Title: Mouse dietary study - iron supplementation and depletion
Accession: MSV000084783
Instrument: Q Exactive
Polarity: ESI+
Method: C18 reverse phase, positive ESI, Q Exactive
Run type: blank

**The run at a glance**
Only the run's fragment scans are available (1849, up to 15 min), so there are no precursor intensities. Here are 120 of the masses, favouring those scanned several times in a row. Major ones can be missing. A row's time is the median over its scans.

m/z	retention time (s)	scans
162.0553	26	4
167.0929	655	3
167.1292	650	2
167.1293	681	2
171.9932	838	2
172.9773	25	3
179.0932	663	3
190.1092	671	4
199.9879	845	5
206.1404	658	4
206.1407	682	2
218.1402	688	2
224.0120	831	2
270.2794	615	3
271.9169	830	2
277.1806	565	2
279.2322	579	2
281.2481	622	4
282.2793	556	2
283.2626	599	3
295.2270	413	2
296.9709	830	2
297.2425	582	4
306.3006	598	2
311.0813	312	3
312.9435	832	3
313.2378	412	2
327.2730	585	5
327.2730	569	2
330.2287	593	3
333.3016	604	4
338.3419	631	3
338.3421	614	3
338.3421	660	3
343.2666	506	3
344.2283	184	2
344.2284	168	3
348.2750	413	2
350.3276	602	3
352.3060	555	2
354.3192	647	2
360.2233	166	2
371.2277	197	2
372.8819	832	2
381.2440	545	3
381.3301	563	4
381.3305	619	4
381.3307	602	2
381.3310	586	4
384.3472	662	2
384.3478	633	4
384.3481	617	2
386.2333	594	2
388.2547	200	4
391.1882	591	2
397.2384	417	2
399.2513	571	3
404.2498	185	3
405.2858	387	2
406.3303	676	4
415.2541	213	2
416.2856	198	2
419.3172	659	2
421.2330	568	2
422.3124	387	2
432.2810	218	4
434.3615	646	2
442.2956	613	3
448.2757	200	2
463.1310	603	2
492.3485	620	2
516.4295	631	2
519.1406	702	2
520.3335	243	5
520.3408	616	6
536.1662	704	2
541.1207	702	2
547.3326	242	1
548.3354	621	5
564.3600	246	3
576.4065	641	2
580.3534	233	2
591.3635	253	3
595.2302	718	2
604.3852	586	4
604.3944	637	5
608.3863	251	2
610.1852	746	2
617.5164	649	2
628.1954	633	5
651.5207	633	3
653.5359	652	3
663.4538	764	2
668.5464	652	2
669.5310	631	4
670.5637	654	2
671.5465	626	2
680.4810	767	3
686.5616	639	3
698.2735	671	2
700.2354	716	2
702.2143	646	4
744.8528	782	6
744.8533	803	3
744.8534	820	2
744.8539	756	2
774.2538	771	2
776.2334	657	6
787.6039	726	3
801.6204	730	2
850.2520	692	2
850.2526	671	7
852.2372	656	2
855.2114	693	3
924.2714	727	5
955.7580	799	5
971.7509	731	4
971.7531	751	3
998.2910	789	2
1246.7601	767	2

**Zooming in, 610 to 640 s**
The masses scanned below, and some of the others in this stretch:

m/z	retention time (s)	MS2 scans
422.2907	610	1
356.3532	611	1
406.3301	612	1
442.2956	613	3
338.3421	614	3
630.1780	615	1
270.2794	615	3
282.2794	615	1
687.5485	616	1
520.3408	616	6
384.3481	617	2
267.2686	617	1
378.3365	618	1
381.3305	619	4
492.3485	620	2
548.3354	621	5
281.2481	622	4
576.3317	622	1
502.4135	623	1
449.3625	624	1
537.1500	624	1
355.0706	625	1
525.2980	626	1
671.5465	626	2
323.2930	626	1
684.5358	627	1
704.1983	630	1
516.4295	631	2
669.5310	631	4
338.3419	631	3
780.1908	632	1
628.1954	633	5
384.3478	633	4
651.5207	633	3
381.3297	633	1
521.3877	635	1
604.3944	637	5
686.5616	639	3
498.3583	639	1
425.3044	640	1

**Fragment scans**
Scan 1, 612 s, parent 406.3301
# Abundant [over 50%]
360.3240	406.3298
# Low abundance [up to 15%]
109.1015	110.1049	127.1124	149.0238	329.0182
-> Best ion formula, uncertain: C23H45NNaO3+. Another ion of the same compound would help confirm this. Confidence 0.80.
Annotated peaks:
  m/z 127.1124 C8H15O+
  m/z 360.3240 C22H43NNaO+
  m/z 406.3298 C23H45NNaO3+ precursor

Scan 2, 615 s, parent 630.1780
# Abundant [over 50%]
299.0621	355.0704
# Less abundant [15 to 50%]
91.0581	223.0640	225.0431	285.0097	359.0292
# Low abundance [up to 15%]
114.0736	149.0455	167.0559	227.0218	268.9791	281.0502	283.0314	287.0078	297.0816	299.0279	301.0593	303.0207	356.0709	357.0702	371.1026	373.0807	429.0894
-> Likely siloxane background ion. Confidence 0.95.

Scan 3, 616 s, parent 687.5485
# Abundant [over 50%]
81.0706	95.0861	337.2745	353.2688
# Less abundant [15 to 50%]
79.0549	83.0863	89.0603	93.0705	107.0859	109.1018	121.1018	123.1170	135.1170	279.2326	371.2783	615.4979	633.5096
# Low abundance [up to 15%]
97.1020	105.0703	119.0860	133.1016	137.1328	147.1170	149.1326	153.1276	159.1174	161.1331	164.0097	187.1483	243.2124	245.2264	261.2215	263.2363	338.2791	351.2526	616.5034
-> Fragments with one fitting formula: 161.1331 C12H17+, 159.1174 C12H15+, 153.1276 C10H17O+, 149.1326 C11H17+, 147.1170 C11H15+, 137.1328 C10H17+, 135.1170 C10H15+, 133.1016 C10H13+, 123.1170 C9H15+, 121.1018 C9H13+, 119.0860 C9H11+, 109.1018 C8H13+, 107.0859 C8H11+, 105.0703 C8H9+, 97.1020 C7H13+, 95.0861 C7H11+, 93.0705 C7H9+, 89.0603 C4H9O2+, 83.0863 C6H11+, 81.0706 C6H9+, 79.0549 C6H7+. Possible markers: 89.0603 (polyethylene glycol unit). No formula scored well. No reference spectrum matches.

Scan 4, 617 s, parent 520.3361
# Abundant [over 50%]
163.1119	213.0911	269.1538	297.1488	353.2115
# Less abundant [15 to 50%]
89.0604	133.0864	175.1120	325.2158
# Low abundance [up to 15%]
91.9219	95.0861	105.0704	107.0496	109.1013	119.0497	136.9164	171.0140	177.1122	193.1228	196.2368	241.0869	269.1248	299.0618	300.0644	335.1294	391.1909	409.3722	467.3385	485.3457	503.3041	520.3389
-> Fragments with one fitting formula: 133.0864 C6H13O3+, 107.0496 C7H7O+, 95.0861 C7H11+, 89.0604 C4H9O2+. Possible markers: 133.0864 (polyethylene glycol unit), 89.0604 (polyethylene glycol unit). No formula scored well. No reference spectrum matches.

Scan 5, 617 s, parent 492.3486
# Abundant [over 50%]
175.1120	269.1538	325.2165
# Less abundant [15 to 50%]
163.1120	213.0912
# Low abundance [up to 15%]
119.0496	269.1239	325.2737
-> Ion C32H46NO3+, likely [M+NH4]+ of C32H42O3; structure open. Confidence 0.86.
Annotated peaks:
  m/z 119.0496 C8H7O+
  m/z 163.1120 C11H15O+
  m/z 175.1120 C12H15O+
  m/z 213.0912 C14H13O2+
  m/z 269.1538 C18H21O2+
  m/z 325.2165 C22H29O2+
Chance of each structure for C32H42O3 [M+NH4]+:
  1-[1,1-bis(4-butoxyphenyl)ethyl]-4-butoxybenzene, CCCCOc1ccc(C(C)(c2ccc(OCCCC)cc2)c2ccc(OCCCC)cc2)cc1 7%
  CC(C)(C)c1ccc(O)c(Cc2cc(C(C)(C)C)cc(Cc3cc(C(C)(C)C)ccc3O)c2O)c1 5%
  not listed 88%

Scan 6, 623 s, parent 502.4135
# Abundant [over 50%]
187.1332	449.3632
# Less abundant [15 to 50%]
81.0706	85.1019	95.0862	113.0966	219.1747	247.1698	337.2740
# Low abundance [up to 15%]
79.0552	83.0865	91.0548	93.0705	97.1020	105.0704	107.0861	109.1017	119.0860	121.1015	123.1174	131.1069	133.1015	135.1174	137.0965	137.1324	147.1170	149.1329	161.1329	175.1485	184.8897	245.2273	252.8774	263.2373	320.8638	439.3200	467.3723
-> Fragments with one fitting formula: 123.1174 C9H15+, 113.0966 C7H13O+, 109.1017 C8H13+, 95.0862 C7H11+, 85.1019 C6H13+, 83.0865 C6H11+, 81.0706 C6H9+. No formula scored well. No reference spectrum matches.

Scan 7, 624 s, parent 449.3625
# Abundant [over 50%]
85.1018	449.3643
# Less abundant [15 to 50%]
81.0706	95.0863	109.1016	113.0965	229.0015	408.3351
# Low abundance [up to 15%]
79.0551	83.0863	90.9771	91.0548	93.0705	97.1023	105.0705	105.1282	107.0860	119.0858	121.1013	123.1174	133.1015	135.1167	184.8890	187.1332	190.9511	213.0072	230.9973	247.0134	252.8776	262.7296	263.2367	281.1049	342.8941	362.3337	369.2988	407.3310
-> Ion formula C28H49O4+; adduct and structure open. Confidence 0.96.
Annotated peaks:
  m/z 79.0551 C6H7+
  m/z 81.0706 C6H9+
  m/z 83.0863 C6H11+
  m/z 85.1018 C6H13+
  m/z 91.0548 C7H7+
  m/z 93.0705 C7H9+
  m/z 95.0863 C7H11+
  m/z 97.1023 C7H13+
  m/z 105.0705 C8H9+
  m/z 107.0860 C8H11+
  m/z 109.1016 C8H13+
  m/z 113.0965 C7H13O+
  m/z 119.0858 C9H11+
  m/z 121.1013 C9H13+
  m/z 123.1174 C9H15+
  m/z 133.1015 C10H13+
  m/z 135.1167 C10H15+
  m/z 187.1332 C10H19O3+
  m/z 449.3643 C28H49O4+ precursor
Chance of each structure for C28H48O4 [M+H]+:
  Typhasterol, CC(C)C(C)C(O)C(O)C(C)C1CCC2C3CC(=O)C4CC(O)CCC4(C)C3CCC12C 25%
  CC(C)C(C)CC(O)C(C)C1CCC2C3CC(=O)C4CC(O)C(O)CC4(C)C3CCC12C 8%
  not listed 67%

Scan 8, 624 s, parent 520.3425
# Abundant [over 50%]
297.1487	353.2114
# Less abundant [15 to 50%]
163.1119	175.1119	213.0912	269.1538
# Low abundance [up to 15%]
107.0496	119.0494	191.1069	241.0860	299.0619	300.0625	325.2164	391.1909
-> Ion C33H46NO4+, likely [M+NH4]+ of C33H42O4; structure open. Confidence 0.95.
Annotated peaks:
  m/z 119.0494 C8H7O+
  m/z 163.1119 C11H15O+
  m/z 175.1119 C12H15O+
  m/z 213.0912 C14H13O2+
  m/z 241.0860 C15H13O3+
  m/z 269.1538 C18H21O2+
  m/z 297.1487 C19H21O3+
  m/z 325.2164 C22H29O2+
  m/z 353.2114 C23H29O3+
  m/z 391.1909 C25H27O4+

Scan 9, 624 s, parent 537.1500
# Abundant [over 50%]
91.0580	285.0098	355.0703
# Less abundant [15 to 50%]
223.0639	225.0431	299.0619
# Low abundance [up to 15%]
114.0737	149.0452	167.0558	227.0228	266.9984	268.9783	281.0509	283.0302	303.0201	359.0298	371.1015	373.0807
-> Likely siloxane background ion. Confidence 0.95.

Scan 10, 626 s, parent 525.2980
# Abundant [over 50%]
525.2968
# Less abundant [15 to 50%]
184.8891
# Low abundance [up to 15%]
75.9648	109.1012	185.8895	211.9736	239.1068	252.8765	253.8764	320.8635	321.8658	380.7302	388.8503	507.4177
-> Ion formula C33H42NaO4+; adduct and structure open. Another ion of the same compound would help confirm this.

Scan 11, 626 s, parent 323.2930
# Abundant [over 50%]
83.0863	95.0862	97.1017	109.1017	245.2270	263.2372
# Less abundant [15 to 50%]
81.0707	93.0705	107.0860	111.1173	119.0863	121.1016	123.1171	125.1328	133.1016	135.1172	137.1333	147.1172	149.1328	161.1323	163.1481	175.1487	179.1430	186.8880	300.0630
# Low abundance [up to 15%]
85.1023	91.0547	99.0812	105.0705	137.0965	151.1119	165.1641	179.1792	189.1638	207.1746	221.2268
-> Tentatively the lipid FA 18:2 ester of propanol (C21H38O2, [M+H]+). Confidence 0.69.
Annotated peaks:
  m/z 81.0707 C6H9+
  m/z 83.0863 C6H11+
  m/z 85.1023 C6H13+
  m/z 91.0547 C7H7+
  m/z 93.0705 C7H9+
  m/z 95.0862 C7H11+
  m/z 97.1017 C7H13+
  m/z 99.0812 C6H11O+
  m/z 105.0705 C8H9+
  m/z 107.0860 C8H11+
  m/z 109.1017 C8H13+
  m/z 111.1173 C8H15+
  m/z 119.0863 C9H11+
  m/z 121.1016 C9H13+
  m/z 123.1171 C9H15+
  m/z 125.1328 C9H17+
  m/z 133.1016 C10H13+
  m/z 135.1172 C10H15+
  m/z 137.0965 C9H13O+
  m/z 137.1333 C10H17+
  m/z 147.1172 C11H15+
  m/z 149.1328 C11H17+
  m/z 151.1119 C10H15O+
  m/z 161.1323 C12H17+
  m/z 163.1481 C12H19+
  m/z 165.1641 C12H21+
  m/z 175.1487 C13H19+
  m/z 179.1430 C12H19O+
  m/z 179.1792 C13H23+
  m/z 207.1746 C14H23O+
  m/z 221.2268 C16H29+
  m/z 245.2270 C18H29+
  m/z 263.2372 C18H31O+

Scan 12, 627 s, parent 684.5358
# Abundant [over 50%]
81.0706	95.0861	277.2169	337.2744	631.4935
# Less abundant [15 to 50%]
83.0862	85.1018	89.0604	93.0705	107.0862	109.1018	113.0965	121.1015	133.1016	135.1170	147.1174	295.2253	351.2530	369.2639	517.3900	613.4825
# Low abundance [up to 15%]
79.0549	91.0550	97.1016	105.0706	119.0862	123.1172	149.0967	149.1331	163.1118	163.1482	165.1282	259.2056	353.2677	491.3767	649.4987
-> Losses from the precursor: H2O + NH3 to 649.4987. Fragments with one fitting formula: 165.1282 C11H17O+, 163.1482 C12H19+, 149.1331 C11H17+, 149.0967 C10H13O+, 147.1174 C11H15+, 135.1170 C10H15+, 133.1016 C10H13+, 123.1172 C9H15+, 121.1015 C9H13+, 119.0862 C9H11+, 113.0965 C7H13O+, 109.1018 C8H13+, 107.0862 C8H11+, 105.0706 C8H9+, 97.1016 C7H13+, 95.0861 C7H11+, 93.0705 C7H9+, 91.0550 C7H7+, 89.0604 C4H9O2+, 85.1018 C6H13+, 83.0862 C6H11+, 81.0706 C6H9+, 79.0549 C6H7+. Possible markers: 89.0604 (polyethylene glycol unit). No formula scored well. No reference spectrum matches.

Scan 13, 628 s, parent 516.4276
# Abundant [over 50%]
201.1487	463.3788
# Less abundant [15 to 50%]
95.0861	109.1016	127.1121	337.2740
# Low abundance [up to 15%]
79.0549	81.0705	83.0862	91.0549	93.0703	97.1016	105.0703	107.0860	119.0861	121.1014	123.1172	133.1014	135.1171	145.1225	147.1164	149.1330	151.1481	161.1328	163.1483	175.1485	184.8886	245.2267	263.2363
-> Fragments with one fitting formula: 127.1121 C8H15O+, 121.1014 C9H13+, 109.1016 C8H13+, 95.0861 C7H11+, 93.0703 C7H9+, 81.0705 C6H9+. Candidate ion formulas, none certain: C29H58NO6+ 0.42. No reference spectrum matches.

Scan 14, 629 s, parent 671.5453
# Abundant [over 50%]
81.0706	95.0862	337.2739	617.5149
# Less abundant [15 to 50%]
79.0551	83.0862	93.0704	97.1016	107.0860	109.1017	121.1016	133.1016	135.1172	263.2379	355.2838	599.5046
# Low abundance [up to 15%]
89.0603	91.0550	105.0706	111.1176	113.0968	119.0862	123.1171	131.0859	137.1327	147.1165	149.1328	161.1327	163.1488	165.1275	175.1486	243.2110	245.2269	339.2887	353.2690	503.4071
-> Best ion formula, uncertain: C39H75O8+.
Annotated peaks:
  m/z 79.0551 C6H7+
  m/z 81.0706 C6H9+
  m/z 83.0862 C6H11+
  m/z 91.0550 C7H7+
  m/z 93.0704 C7H9+
  m/z 95.0862 C7H11+
  m/z 97.1016 C7H13+
  m/z 105.0706 C8H9+
  m/z 107.0860 C8H11+
  m/z 109.1017 C8H13+
  m/z 111.1176 C8H15+
  m/z 113.0968 C7H13O+
  m/z 119.0862 C9H11+
  m/z 121.1016 C9H13+
  m/z 123.1171 C9H15+
  m/z 131.0859 C10H11+
  m/z 133.1016 C10H13+
  m/z 135.1172 C10H15+
  m/z 137.1327 C10H17+
  m/z 147.1165 C11H15+
  m/z 149.1328 C11H17+
  m/z 161.1327 C12H17+
  m/z 163.1488 C12H19+
  m/z 165.1275 C11H17O+
  m/z 175.1486 C13H19+
  m/z 243.2110 C18H27+
  m/z 245.2269 C18H29+
  m/z 263.2379 C18H31O+
  m/z 337.2739 C21H37O3+
  m/z 353.2690 C21H37O4+
  m/z 599.5046 C39H67O4+
  m/z 617.5149 C39H69O5+

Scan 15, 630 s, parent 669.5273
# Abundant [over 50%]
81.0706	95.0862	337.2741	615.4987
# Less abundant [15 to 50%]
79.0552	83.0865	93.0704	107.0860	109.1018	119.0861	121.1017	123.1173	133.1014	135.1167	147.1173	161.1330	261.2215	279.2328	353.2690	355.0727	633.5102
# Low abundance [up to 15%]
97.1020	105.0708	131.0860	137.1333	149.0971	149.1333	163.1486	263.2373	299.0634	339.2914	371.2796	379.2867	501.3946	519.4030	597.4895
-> Best ion formula, uncertain: C39H73O8+.
Annotated peaks:
  m/z 79.0552 C6H7+
  m/z 81.0706 C6H9+
  m/z 83.0865 C6H11+
  m/z 93.0704 C7H9+
  m/z 95.0862 C7H11+
  m/z 97.1020 C7H13+
  m/z 105.0708 C8H9+
  m/z 107.0860 C8H11+
  m/z 109.1018 C8H13+
  m/z 119.0861 C9H11+
  m/z 121.1017 C9H13+
  m/z 123.1173 C9H15+
  m/z 131.0860 C10H11+
  m/z 133.1014 C10H13+
  m/z 135.1167 C10H15+
  m/z 137.1333 C10H17+
  m/z 147.1173 C11H15+
  m/z 149.0971 C10H13O+
  m/z 149.1333 C11H17+
  m/z 161.1330 C12H17+
  m/z 163.1486 C12H19+
  m/z 261.2215 C18H29O+
  m/z 263.2373 C18H31O+
  m/z 279.2328 C18H31O2+
  m/z 337.2741 C21H37O3+
  m/z 339.2914 C21H39O3+
  m/z 353.2690 C21H37O4+
  m/z 371.2796 C21H39O5+
  m/z 379.2867 C23H39O4+
  m/z 597.4895 C39H65O4+
  m/z 615.4987 C39H67O5+
  m/z 633.5102 C39H69O6+

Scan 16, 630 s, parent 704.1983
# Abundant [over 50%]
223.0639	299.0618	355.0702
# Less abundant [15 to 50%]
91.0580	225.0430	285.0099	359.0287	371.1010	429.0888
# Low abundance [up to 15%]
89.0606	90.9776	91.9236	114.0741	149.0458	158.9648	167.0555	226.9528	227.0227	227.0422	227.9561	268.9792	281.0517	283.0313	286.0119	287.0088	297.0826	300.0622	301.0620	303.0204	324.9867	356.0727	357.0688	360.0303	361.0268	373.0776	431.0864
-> Likely siloxane background ion. Confidence 0.95.

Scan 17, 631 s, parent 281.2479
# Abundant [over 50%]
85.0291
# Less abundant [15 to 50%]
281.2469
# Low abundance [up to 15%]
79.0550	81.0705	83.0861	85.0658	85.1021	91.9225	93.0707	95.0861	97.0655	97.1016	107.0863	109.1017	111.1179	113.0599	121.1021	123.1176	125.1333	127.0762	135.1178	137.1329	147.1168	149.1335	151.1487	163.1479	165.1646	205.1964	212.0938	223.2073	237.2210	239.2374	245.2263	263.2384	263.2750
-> Ion formula C18H33O2+; adduct and structure open. Confidence 0.99.
Annotated peaks:
  m/z 81.0705 C6H9+
  m/z 83.0861 C6H11+
  m/z 85.0291 C4H5O2+
  m/z 85.0658 C5H9O+
  m/z 85.1021 C6H13+
  m/z 95.0861 C7H11+
  m/z 97.1016 C7H13+
  m/z 107.0863 C8H11+
  m/z 109.1017 C8H13+
  m/z 111.1179 C8H15+
  m/z 113.0599 C6H9O2+
  m/z 121.1021 C9H13+
  m/z 123.1176 C9H15+
  m/z 135.1178 C10H15+
  m/z 137.1329 C10H17+
  m/z 205.1964 C15H25+
  m/z 223.2073 C15H27O+
  m/z 245.2263 C18H29+
  m/z 281.2469 C18H33O2+ precursor

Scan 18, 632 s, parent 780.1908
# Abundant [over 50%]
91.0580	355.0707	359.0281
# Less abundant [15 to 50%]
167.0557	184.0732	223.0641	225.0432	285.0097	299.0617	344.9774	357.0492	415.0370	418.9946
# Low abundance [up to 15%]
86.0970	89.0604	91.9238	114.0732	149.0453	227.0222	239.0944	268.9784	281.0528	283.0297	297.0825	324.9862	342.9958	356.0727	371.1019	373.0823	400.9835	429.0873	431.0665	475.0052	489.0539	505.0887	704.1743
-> Likely siloxane background ion. Confidence 0.95.

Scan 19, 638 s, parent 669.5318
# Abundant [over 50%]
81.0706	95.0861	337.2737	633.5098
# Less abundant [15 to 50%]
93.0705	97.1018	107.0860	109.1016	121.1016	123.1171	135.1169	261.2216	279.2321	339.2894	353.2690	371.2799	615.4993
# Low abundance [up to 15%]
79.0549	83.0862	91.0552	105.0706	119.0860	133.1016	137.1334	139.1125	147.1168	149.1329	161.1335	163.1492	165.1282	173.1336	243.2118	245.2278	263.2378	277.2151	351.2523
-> Best ion formula, uncertain: C39H73O8+.
Annotated peaks:
  m/z 79.0549 C6H7+
  m/z 81.0706 C6H9+
  m/z 83.0862 C6H11+
  m/z 91.0552 C7H7+
  m/z 93.0705 C7H9+
  m/z 95.0861 C7H11+
  m/z 97.1018 C7H13+
  m/z 105.0706 C8H9+
  m/z 107.0860 C8H11+
  m/z 109.1016 C8H13+
  m/z 119.0860 C9H11+
  m/z 121.1016 C9H13+
  m/z 123.1171 C9H15+
  m/z 133.1016 C10H13+
  m/z 135.1169 C10H15+
  m/z 137.1334 C10H17+
  m/z 139.1125 C9H15O+
  m/z 147.1168 C11H15+
  m/z 149.1329 C11H17+
  m/z 161.1335 C12H17+
  m/z 163.1492 C12H19+
  m/z 165.1282 C11H17O+
  m/z 173.1336 C13H17+
  m/z 243.2118 C18H27+
  m/z 245.2278 C18H29+
  m/z 261.2216 C18H29O+
  m/z 263.2378 C18H31O+
  m/z 279.2321 C18H31O2+
  m/z 337.2737 C21H37O3+
  m/z 339.2894 C21H39O3+
  m/z 353.2690 C21H37O4+
  m/z 371.2799 C21H39O5+
  m/z 615.4993 C39H67O5+
  m/z 633.5098 C39H69O6+

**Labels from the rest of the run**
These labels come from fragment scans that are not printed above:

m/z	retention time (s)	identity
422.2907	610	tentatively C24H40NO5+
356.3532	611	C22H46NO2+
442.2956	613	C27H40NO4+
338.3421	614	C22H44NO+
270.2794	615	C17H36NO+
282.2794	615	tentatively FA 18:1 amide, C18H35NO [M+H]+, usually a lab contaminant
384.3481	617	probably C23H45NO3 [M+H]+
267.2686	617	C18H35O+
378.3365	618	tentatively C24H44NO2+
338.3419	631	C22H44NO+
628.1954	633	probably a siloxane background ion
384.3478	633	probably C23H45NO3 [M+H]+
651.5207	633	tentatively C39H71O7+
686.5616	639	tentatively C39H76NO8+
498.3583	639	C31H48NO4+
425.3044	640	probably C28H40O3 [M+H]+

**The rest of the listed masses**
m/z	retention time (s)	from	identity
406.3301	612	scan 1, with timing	probably [M+Na]+ of the molecule that gives 384.3481 (C23H45NO3)
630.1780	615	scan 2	probably a siloxane background ion
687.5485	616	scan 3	no label
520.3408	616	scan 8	probably C33H42O4 [M+NH4]+
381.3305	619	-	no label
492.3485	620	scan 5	probably C32H42O3 [M+NH4]+
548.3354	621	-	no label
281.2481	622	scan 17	C18H33O2+
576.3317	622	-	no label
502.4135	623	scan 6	no label
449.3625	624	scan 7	C28H49O4+
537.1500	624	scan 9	probably a siloxane background ion
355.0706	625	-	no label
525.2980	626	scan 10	probably C33H42NaO4+
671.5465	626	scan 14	tentatively C39H75O8+
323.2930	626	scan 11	tentatively FA 18:2 ester of propanol, C21H38O2 [M+H]+
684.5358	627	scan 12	no label
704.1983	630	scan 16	probably a siloxane background ion
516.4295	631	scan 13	no label
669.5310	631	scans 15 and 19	tentatively C39H73O8+
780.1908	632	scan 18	probably a siloxane background ion
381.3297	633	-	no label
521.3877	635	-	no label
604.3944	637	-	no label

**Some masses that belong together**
- At 617 s, 2 masses probably come from one molecule, C23H45NO3: 384.3481 [M+H]+ and 406.3301 [M+Na]+.